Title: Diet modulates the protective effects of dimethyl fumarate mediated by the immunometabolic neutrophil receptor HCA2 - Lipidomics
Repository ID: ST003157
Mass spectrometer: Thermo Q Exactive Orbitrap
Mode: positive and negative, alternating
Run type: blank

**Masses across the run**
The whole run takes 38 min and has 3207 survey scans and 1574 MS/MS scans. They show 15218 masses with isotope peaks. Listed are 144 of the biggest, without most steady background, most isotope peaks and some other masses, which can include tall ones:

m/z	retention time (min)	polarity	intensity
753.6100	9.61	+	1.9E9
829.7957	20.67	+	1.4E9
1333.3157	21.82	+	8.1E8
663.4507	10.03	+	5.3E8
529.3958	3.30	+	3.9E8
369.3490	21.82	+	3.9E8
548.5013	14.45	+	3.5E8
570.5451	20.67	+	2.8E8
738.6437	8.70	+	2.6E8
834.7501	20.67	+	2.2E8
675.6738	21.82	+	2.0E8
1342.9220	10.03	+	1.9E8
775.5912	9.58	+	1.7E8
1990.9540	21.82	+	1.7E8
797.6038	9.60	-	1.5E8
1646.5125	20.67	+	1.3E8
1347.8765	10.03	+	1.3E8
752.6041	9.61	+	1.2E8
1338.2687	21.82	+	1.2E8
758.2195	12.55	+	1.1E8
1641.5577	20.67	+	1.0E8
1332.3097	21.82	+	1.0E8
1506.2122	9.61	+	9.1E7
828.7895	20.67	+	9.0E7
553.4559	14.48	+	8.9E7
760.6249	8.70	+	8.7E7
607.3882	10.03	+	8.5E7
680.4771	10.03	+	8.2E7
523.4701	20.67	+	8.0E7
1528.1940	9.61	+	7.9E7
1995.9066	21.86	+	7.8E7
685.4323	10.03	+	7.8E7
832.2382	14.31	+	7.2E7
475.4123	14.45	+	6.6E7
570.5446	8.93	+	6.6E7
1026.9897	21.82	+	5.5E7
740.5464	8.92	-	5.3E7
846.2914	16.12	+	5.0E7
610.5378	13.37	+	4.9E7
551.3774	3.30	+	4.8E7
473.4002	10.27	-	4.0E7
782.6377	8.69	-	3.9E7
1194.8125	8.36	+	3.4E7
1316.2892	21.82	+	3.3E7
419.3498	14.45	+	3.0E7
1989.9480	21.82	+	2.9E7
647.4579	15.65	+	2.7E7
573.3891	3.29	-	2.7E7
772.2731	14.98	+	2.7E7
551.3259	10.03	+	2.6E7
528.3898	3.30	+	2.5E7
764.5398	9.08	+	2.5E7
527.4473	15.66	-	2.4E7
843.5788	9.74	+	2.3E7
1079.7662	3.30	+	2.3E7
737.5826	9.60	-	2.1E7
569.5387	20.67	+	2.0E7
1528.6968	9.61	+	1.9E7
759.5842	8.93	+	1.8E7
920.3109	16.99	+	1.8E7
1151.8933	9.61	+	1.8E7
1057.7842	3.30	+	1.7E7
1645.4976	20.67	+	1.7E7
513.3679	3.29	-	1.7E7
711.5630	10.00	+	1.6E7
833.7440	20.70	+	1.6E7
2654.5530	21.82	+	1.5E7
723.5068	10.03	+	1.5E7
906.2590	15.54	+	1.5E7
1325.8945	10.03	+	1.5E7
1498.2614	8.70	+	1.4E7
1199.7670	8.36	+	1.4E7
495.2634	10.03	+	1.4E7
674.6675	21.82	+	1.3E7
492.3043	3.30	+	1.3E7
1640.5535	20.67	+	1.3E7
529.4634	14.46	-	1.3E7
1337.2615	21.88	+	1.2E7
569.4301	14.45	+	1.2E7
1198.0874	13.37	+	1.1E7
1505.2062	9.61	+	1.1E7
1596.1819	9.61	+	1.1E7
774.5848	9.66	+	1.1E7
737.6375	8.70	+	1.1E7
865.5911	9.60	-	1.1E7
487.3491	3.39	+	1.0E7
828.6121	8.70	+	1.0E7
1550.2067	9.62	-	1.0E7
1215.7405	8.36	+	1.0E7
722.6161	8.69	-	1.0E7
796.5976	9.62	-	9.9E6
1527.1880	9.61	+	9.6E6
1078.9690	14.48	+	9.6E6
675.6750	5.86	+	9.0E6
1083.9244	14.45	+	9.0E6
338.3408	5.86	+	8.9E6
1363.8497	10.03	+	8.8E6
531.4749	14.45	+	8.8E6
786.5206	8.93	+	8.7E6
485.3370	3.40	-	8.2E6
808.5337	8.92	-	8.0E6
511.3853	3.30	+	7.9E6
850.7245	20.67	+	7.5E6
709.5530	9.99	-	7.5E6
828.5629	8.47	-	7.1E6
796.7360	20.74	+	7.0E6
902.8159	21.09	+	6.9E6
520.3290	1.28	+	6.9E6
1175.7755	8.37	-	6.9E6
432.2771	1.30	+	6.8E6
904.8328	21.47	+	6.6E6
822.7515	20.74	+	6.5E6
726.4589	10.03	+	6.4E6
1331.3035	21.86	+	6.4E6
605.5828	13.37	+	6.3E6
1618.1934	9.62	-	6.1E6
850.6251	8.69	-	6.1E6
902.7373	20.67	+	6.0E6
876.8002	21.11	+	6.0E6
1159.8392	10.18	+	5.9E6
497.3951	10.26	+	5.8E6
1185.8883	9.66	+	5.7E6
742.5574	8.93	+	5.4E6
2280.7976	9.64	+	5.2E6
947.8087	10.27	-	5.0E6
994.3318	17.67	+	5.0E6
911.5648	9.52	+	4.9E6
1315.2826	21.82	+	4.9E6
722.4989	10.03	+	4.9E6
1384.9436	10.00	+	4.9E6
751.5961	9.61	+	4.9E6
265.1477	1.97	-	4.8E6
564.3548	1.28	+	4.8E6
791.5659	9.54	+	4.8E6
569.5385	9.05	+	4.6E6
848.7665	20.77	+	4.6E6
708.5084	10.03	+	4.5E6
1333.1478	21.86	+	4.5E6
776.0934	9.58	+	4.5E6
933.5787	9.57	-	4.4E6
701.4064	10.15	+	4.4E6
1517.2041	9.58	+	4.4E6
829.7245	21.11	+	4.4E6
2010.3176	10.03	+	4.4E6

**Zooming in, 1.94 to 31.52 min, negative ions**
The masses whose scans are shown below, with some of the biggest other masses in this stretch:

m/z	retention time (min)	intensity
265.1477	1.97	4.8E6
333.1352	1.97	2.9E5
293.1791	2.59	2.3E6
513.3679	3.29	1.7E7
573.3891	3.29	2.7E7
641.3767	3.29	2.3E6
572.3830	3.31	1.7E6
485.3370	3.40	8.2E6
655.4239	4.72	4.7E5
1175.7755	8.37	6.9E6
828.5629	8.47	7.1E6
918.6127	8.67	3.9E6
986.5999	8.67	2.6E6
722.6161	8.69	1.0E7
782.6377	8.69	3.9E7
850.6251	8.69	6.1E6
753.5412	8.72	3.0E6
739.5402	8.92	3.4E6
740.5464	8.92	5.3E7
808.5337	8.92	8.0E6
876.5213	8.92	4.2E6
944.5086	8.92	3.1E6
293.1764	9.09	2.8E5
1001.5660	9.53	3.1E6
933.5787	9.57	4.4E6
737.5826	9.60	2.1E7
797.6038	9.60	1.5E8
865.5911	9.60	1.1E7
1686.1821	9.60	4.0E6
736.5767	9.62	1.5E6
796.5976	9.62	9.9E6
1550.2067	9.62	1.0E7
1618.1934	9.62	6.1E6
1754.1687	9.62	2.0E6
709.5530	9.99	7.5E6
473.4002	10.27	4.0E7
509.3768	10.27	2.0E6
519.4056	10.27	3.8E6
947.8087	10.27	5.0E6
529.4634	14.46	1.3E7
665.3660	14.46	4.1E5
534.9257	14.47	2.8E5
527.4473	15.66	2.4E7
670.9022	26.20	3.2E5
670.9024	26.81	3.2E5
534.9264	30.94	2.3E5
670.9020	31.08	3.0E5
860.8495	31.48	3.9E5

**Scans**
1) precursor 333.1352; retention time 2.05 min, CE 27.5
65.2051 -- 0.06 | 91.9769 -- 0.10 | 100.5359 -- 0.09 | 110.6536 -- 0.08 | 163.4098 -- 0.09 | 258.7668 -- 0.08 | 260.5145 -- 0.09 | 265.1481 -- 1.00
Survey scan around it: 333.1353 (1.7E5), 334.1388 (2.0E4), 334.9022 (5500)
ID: [M-H+HCOONa]- of C12H26O4S; probably Dodecyl sulfate, CCCCCCCCCCCCOS(=O)(=O)O or a near isomer. Likely class: Organic sulfuric acids and derivatives. Another ion of the same compound would help confirm this.
Assigned peaks:
- 265.1481 C12H25O4S- (loss of CHNaO2)

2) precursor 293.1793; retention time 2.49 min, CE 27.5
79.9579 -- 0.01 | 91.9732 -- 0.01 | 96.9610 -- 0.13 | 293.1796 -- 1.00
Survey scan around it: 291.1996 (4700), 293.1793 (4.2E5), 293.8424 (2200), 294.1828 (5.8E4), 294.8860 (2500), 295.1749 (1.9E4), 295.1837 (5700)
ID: Ion C14H29O4S-, likely [M-H]- of C14H30O4S; structure open. Likely class: Organic sulfuric acids and derivatives.
Assigned peaks:
- 293.1796 precursor
- 96.9610 HO4S-
Possible structures for C14H30O4S [M-H]- (probability):
- sodium-tetradecyl-sulfate, CCCCC(CC)CCC(CC(C)C)OS(=O)(=O)O: 0.21
- Myristyl sulfate, CCCCCCCCCCCCCCOS(=O)(=O)O: 0.06
- none of these: 0.73

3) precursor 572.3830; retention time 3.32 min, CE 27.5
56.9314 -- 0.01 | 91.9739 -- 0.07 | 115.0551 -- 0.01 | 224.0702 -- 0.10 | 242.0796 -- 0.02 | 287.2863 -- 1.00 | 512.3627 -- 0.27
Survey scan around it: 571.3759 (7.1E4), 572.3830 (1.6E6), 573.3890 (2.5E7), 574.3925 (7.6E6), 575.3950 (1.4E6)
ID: Precursor loses C2H4O2 to 512.3627.

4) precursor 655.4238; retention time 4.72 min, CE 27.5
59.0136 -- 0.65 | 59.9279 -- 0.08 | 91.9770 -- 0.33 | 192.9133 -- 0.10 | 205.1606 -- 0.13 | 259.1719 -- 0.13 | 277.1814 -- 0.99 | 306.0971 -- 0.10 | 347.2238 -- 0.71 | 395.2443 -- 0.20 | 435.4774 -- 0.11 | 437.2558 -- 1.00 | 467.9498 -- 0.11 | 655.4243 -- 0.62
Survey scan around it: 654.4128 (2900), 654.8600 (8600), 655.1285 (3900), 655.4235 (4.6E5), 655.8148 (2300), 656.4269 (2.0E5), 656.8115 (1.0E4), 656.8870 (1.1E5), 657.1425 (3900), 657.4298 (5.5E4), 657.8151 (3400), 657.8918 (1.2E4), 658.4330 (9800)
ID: Ion C39H59O8-, likely [M-H]- of C39H60O8; structure open. Likely class: Benzene and substituted derivatives.
Assigned peaks:
- 655.4243 precursor
- 437.2558 C24H37O7-
- 395.2443 C22H35O6-
- 347.2238 C21H31O4-
- 277.1814 C17H25O3-
- 259.1719 C17H23O2-
- 205.1606 C14H21O-
- 59.0136 C2H3O2-
Possible structures for C39H60O8 [M-H]- (probability):
- CC(C)(C)c1cc(CCC(=O)OCC(CO)(CO)COC(=O)CCc2cc(C(C)(C)C)c(O)c(C(C)(C)C)c2)cc(C(C)(C)C)c1O: 0.55
- none of these: 0.45

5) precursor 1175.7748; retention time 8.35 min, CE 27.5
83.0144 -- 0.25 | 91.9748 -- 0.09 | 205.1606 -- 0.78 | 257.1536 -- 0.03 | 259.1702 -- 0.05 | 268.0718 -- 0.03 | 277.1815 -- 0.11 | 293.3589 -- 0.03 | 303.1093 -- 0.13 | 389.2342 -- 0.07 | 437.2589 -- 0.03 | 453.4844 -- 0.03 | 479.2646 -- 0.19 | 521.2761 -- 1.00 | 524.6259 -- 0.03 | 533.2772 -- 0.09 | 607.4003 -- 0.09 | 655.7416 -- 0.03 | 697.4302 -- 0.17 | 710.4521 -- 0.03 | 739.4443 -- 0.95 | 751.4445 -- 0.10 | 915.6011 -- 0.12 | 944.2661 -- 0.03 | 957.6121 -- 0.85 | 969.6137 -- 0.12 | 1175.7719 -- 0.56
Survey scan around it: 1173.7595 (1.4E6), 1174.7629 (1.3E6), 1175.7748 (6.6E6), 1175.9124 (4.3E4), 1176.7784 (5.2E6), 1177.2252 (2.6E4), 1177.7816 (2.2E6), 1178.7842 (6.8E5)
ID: [M-H]- of C73H108O12. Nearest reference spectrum Antioxidant 1010, CC(C)(C)c1cc(CCC(=O)OCC(COC(=O)CCc2cc(C(C)(C)C)c(O)c(C(C)(C)C)c2)(COC(=O)CCc2cc(C(C)(C)C)c(O)c(C(C)(C)C)c2)COC(=O)CCc2cc(C(C)(C)C)c(O)c(C(C)(C)C)c2)cc(C(C)(C)C)c1O; the fit is partial, so an isomer is as likely. Class: Carboxylic acids and derivatives.
Assigned peaks:
- 1175.7719 precursor
- 969.6137 C59H85O11-
- 957.6121 C58H85O11-
- 915.6011 C56H83O10-
- 751.4445 C44H63O10-
- 389.2342 C23H33O5-
- 277.1815 C17H25O3-
- 205.1606 C14H21O-
- 83.0144 C4H3O2-

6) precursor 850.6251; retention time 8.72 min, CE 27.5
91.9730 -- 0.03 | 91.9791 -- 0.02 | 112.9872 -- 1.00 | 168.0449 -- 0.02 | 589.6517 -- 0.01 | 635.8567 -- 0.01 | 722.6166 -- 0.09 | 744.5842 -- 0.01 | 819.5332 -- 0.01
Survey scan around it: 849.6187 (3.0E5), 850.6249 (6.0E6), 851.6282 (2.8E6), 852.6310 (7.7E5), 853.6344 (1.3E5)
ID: A weak lead: SM 42:6;O2, C47H85N2O6P, [M+HCOO]-. The selected precursor is its M+1 isotope peak.

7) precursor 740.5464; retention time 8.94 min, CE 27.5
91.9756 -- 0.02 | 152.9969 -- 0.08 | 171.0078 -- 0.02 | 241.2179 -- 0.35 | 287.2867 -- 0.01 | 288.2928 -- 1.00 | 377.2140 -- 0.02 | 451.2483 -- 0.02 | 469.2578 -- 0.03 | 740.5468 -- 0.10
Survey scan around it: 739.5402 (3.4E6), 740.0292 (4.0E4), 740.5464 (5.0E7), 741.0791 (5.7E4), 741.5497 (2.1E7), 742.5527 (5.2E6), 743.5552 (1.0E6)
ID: Ranked ion formulas (unconfirmed): C38H79NO10P-, score 0.32.

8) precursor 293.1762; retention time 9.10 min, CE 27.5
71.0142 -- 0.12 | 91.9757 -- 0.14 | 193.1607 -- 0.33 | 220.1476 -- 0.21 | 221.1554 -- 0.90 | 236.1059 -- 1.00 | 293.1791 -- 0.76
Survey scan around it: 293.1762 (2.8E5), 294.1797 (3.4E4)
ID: Ion C17H25O4-, likely [M-H]- of C17H26O4; structure open.
Assigned peaks:
- 293.1791 precursor
- 221.1554 C14H21O2- (loss of C3H4O2)
- 193.1607 C13H21O-
- 71.0142 C3H3O2-
Possible structures for C17H26O4 [M-H]- (probability):
- CC(C)(C)C1=CC(O)(CCC(=O)O)C=C(C(C)(C)C)C1=O: 0.18
- CCOC(=O)C1=CC(O)(C(C)(C)C)C(=O)C(C(C)(C)C)=C1: 0.04
- (3,5-ditert-butyl-4-hydroxyphenyl) 3-hydroxypropanoate, CC(C)(C)c1cc(OC(=O)CCO)cc(C(C)(C)C)c1O: 0.04
- none of these: 0.74

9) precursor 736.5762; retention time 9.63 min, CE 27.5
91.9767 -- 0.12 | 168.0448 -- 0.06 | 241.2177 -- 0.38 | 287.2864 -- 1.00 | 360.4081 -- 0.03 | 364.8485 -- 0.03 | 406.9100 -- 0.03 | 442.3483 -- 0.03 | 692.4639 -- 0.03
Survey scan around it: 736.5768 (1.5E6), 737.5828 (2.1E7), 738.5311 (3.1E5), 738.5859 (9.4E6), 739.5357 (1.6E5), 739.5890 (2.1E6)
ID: No confident match or formula.

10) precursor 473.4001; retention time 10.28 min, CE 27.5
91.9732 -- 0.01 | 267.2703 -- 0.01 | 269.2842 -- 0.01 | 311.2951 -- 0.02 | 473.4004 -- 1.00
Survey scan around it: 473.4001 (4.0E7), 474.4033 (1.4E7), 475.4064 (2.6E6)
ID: Ion C31H53O3-, likely [M-H]- of C31H54O3; structure open. Likely class: Fatty Acyls.
Assigned peaks:
- 473.4004 precursor
- 311.2951 C20H39O2-
- 269.2842 C18H37O-
- 267.2703 C18H35O-
Possible structures for C31H54O3 [M-H]- (probability):
- octadecyl 3-(3-tert-butyl-4-hydroxyphenyl)propanoate, CCCCCCCCCCCCCCCCCCOC(=O)CCc1ccc(O)c(C(C)(C)C)c1: 0.23
- octadecyl 3-(3-butan-2-yl-4-hydroxyphenyl)propanoate, CCCCCCCCCCCCCCCCCCOC(=O)CCc1ccc(O)c(C(C)CC)c1: 0.09
- octadecyl 3-(2-tert-butyl-4-hydroxyphenyl)propanoate, CCCCCCCCCCCCCCCCCCOC(=O)CCc1ccc(O)cc1C(C)(C)C: 0.05
- octadecyl 3-(3-butyl-4-hydroxyphenyl)propanoate, CCCCCCCCCCCCCCCCCCOC(=O)CCc1ccc(O)c(CCCC)c1: 0.03
- none of these: 0.60

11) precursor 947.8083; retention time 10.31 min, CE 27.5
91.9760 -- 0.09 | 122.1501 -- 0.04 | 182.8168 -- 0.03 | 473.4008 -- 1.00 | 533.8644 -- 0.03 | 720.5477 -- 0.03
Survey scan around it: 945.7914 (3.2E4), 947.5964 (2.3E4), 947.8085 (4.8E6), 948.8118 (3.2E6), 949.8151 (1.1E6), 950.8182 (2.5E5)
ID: Comes out with scan 10, and together they fit one molecule, C31H54O3, as [M-H]- there and [2M-H]- here. The ion is then C62H107O6-.
Assigned peaks:
- 473.4008 C31H53O3-

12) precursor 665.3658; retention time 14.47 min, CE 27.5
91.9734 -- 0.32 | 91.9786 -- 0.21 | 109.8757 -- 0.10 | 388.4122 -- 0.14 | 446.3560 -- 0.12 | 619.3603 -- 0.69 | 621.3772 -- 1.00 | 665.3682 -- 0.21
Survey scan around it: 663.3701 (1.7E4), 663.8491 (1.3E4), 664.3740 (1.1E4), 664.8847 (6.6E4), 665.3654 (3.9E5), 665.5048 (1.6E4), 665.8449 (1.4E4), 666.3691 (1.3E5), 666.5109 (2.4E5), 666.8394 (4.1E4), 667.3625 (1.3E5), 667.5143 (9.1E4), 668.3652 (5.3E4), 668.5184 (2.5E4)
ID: Precursor loses CO2 to 621.3772, CH2O2 to 619.3603.

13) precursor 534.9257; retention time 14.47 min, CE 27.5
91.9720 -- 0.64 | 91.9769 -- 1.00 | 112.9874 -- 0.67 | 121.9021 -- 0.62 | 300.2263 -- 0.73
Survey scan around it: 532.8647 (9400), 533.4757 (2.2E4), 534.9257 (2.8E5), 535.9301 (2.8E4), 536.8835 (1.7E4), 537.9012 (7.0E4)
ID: Likely inorganic or metal-containing ion.

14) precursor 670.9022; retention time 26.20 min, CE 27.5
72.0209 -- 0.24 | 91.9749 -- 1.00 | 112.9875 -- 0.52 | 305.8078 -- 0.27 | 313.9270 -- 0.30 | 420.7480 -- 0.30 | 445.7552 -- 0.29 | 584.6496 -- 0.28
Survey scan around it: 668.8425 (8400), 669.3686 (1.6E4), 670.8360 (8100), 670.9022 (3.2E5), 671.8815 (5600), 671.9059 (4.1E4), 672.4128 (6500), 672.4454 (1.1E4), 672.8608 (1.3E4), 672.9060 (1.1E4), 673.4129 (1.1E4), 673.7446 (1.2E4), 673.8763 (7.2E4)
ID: Likely inorganic or metal-containing ion.

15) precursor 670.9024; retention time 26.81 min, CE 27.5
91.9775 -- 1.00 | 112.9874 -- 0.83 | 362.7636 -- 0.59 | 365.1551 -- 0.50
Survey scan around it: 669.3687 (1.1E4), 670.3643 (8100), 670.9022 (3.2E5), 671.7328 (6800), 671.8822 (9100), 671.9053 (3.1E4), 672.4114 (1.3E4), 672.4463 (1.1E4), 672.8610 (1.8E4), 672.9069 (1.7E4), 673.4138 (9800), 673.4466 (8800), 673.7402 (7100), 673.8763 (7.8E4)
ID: Likely inorganic or metal-containing ion.

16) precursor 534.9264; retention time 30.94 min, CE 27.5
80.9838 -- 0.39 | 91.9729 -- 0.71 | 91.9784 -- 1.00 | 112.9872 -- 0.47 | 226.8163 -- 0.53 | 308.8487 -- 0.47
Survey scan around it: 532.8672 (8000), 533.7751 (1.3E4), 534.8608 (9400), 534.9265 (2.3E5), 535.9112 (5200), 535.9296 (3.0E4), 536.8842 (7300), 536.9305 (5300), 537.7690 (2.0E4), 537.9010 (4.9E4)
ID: Likely inorganic or metal-containing ion.

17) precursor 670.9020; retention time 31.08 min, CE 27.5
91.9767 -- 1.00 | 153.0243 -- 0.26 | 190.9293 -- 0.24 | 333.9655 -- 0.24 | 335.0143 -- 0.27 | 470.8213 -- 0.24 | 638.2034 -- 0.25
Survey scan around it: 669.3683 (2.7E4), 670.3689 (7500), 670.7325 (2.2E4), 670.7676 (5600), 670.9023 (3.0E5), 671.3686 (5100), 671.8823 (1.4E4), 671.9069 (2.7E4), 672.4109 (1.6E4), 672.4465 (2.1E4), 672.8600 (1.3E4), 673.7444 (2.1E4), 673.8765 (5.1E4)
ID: Likely inorganic or metal-containing ion.

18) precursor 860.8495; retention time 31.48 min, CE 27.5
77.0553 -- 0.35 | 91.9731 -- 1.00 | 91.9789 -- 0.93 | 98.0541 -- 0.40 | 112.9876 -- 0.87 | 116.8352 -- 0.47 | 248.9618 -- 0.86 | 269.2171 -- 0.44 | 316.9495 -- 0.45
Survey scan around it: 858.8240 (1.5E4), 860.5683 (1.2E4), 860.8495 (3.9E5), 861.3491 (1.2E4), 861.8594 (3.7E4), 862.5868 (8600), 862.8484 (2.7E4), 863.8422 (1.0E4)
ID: Probably not a sample metabolite as such: salt cluster ion, C13H13O26Na12-.

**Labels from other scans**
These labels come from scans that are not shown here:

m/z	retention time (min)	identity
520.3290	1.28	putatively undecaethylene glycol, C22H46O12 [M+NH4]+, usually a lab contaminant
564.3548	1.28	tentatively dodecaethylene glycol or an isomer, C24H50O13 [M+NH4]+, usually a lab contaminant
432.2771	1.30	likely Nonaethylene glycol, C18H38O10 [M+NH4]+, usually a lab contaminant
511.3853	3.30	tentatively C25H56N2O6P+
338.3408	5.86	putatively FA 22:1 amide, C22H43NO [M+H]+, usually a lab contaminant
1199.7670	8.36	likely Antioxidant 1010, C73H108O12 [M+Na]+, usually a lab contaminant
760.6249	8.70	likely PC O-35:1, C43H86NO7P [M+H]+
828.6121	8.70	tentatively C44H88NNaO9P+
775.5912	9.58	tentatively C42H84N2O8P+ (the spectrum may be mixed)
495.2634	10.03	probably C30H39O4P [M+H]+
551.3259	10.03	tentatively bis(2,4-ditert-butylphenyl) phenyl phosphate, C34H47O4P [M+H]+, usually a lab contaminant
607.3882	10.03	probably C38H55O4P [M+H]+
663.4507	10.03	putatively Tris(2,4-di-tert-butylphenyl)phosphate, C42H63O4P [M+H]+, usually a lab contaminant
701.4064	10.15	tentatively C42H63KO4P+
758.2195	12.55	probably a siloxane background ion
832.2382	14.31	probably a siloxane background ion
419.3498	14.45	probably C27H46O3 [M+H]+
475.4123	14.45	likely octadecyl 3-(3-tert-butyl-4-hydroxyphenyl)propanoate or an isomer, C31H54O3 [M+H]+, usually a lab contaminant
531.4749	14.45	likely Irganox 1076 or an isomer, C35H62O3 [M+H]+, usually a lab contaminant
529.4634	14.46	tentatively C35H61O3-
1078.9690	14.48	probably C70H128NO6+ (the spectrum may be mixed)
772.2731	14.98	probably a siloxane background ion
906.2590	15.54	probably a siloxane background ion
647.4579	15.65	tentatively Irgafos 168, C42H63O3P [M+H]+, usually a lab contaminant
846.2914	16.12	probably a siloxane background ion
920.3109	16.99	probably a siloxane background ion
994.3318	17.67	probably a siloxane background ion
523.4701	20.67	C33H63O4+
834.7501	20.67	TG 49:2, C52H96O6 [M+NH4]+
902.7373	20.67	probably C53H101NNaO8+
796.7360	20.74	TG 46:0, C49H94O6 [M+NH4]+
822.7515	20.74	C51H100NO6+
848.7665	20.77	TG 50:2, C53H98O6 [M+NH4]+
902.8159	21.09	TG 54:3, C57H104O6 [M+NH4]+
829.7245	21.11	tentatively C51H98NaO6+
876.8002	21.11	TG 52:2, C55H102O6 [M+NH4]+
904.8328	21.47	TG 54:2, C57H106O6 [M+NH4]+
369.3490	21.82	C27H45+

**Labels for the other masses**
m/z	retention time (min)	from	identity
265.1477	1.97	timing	probably [M-H]- of the molecule that gives 333.1352 (likely Dodecyl sulfate or an isomer), usually a lab contaminant
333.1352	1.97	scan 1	likely Dodecyl sulfate or an isomer, C12H26O4S [M-H+HCOONa]-, usually a lab contaminant
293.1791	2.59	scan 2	probably C14H30O4S [M-H]-
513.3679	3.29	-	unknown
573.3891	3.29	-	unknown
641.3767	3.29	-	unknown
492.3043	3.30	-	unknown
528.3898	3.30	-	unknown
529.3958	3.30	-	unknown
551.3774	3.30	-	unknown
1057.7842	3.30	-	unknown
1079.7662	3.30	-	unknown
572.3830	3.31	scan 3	unknown
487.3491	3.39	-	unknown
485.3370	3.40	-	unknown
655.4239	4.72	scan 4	probably C39H60O8 [M-H]-
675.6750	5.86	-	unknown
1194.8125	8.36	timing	probably [M+NH4]+ of the molecule that gives 1199.7670 (likely Antioxidant 1010), usually a lab contaminant
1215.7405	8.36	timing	probably [M+K]+ of the molecule that gives 1199.7670 (likely Antioxidant 1010), usually a lab contaminant
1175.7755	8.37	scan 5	tentatively Antioxidant 1010 or an isomer, C73H108O12 [M-H]-, usually a lab contaminant
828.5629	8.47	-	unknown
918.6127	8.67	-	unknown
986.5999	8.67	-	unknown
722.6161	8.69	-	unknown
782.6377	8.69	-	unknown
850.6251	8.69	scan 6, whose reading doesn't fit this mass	unknown
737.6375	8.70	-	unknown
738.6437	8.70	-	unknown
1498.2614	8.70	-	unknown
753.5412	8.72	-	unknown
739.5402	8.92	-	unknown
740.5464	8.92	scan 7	unknown
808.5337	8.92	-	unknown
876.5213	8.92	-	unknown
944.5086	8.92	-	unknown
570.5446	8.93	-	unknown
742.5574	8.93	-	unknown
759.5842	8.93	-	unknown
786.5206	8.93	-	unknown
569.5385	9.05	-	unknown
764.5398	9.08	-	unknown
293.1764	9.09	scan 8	probably C17H26O4 [M-H]-
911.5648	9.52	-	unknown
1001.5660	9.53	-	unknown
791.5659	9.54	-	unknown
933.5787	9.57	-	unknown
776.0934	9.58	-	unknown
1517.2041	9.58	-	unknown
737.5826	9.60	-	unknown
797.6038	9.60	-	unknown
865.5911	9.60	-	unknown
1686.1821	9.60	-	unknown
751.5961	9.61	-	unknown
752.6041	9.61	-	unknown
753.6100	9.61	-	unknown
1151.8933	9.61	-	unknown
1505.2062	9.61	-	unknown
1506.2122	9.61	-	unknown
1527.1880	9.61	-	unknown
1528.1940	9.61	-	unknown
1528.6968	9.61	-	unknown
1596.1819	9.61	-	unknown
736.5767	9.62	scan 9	unknown
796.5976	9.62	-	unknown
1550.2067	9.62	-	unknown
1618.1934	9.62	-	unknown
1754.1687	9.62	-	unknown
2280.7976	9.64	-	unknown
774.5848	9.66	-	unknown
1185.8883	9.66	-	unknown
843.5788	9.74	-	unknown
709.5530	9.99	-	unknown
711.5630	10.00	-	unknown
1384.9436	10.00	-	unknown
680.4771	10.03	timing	probably [M+NH4]+ of the molecule that gives 663.4507 (putatively Tris(2,4-di-tert-butylphenyl)phosphate), usually a lab contaminant
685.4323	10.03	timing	probably [M+Na]+ of the molecule that gives 663.4507 (putatively Tris(2,4-di-tert-butylphenyl)phosphate), usually a lab contaminant
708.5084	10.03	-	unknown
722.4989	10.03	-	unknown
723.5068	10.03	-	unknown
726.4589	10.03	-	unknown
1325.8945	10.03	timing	probably [2M+H]+ of the molecule that gives 663.4507 (putatively Tris(2,4-di-tert-butylphenyl)phosphate), usually a lab contaminant
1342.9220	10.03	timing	probably [2M+NH4]+ of the molecule that gives 663.4507 (putatively Tris(2,4-di-tert-butylphenyl)phosphate), usually a lab contaminant
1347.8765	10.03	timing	probably [2M+Na]+ of the molecule that gives 663.4507 (putatively Tris(2,4-di-tert-butylphenyl)phosphate), usually a lab contaminant
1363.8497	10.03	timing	probably [2M+K]+ of the molecule that gives 663.4507 (putatively Tris(2,4-di-tert-butylphenyl)phosphate), usually a lab contaminant
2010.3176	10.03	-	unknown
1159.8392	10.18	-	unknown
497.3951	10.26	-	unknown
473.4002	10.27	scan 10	probably C31H54O3 [M-H]-
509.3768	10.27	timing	probably [M+Cl]- of the molecule that gives 473.4002 (C31H54O3)
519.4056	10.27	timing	probably [M+HCOO]- of the molecule that gives 473.4002 (C31H54O3)
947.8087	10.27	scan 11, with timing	probably [2M-H]- of the molecule that gives 473.4002 (C31H54O3)
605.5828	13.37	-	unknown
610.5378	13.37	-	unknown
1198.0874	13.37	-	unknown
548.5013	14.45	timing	probably [M+NH4]+ of the molecule that gives 531.4749 (likely Irganox 1076 or an isomer), usually a lab contaminant
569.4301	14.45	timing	probably [M+K]+ of the molecule that gives 531.4749 (likely Irganox 1076 or an isomer), usually a lab contaminant
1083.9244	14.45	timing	probably [2M+Na]+ of the molecule that gives 531.4749 (likely Irganox 1076 or an isomer), usually a lab contaminant
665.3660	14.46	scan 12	unknown
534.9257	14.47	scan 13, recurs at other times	probably an inorganic or metal-containing ion (perhaps background, or a peak's tail)
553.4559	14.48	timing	probably [M+Na]+ of the molecule that gives 531.4749 (likely Irganox 1076 or an isomer), usually a lab contaminant
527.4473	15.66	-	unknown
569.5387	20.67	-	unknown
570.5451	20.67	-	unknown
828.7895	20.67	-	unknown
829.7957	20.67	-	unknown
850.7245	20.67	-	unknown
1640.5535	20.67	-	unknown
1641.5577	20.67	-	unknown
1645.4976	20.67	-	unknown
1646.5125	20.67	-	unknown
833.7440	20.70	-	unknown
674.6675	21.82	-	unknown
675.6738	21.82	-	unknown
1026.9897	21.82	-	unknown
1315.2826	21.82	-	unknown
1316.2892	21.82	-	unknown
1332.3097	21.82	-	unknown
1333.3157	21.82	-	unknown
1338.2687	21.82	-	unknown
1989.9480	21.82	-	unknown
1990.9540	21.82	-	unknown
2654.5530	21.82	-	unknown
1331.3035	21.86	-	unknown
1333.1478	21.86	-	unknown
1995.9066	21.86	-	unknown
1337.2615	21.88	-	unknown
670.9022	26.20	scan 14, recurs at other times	probably an inorganic or metal-containing ion (perhaps background, or a peak's tail)
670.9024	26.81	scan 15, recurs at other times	probably an inorganic or metal-containing ion (perhaps background, or a peak's tail)
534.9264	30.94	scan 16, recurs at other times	probably an inorganic or metal-containing ion (perhaps background, or a peak's tail)
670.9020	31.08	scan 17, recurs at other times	probably an inorganic or metal-containing ion (perhaps background, or a peak's tail)
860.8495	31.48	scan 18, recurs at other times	probably a salt cluster ion (perhaps background, or a peak's tail)

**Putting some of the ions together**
- At 1.97 min, 2 masses probably come from one molecule, likely Dodecyl sulfate or an isomer (C12H26O4S), usually a lab contaminant: 333.1352 [M-H+HCOONa]- and 265.1477 [M-H]-.
- At 8.36 min, 3 masses probably come from one molecule, likely Antioxidant 1010 (C73H108O12), usually a lab contaminant: 1199.7670 [M+Na]+, 1194.8125 [M+NH4]+ and 1215.7405 [M+K]+.
- At 10.03 min, 7 masses probably come from one molecule, putatively Tris(2,4-di-tert-butylphenyl)phosphate (C42H63O4P), usually a lab contaminant: 663.4507 [M+H]+, 685.4323 [M+Na]+, 680.4771 [M+NH4]+, 1325.8945 [2M+H]+, 1347.8765 [2M+Na]+, 1342.9220 [2M+NH4]+ and 1363.8497 [2M+K]+.
- At 10.27 min, 4 masses probably come from one molecule, C31H54O3: 473.4002 [M-H]-, 519.4056 [M+HCOO]-, 509.3768 [M+Cl]- and 947.8087 [2M-H]-.
- At 14.45 min, 5 masses probably come from one molecule, likely Irganox 1076 or an isomer (C35H62O3), usually a lab contaminant: 531.4749 [M+H]+, 553.4559 [M+Na]+, 548.5013 [M+NH4]+, 569.4301 [M+K]+ and 1083.9244 [2M+Na]+.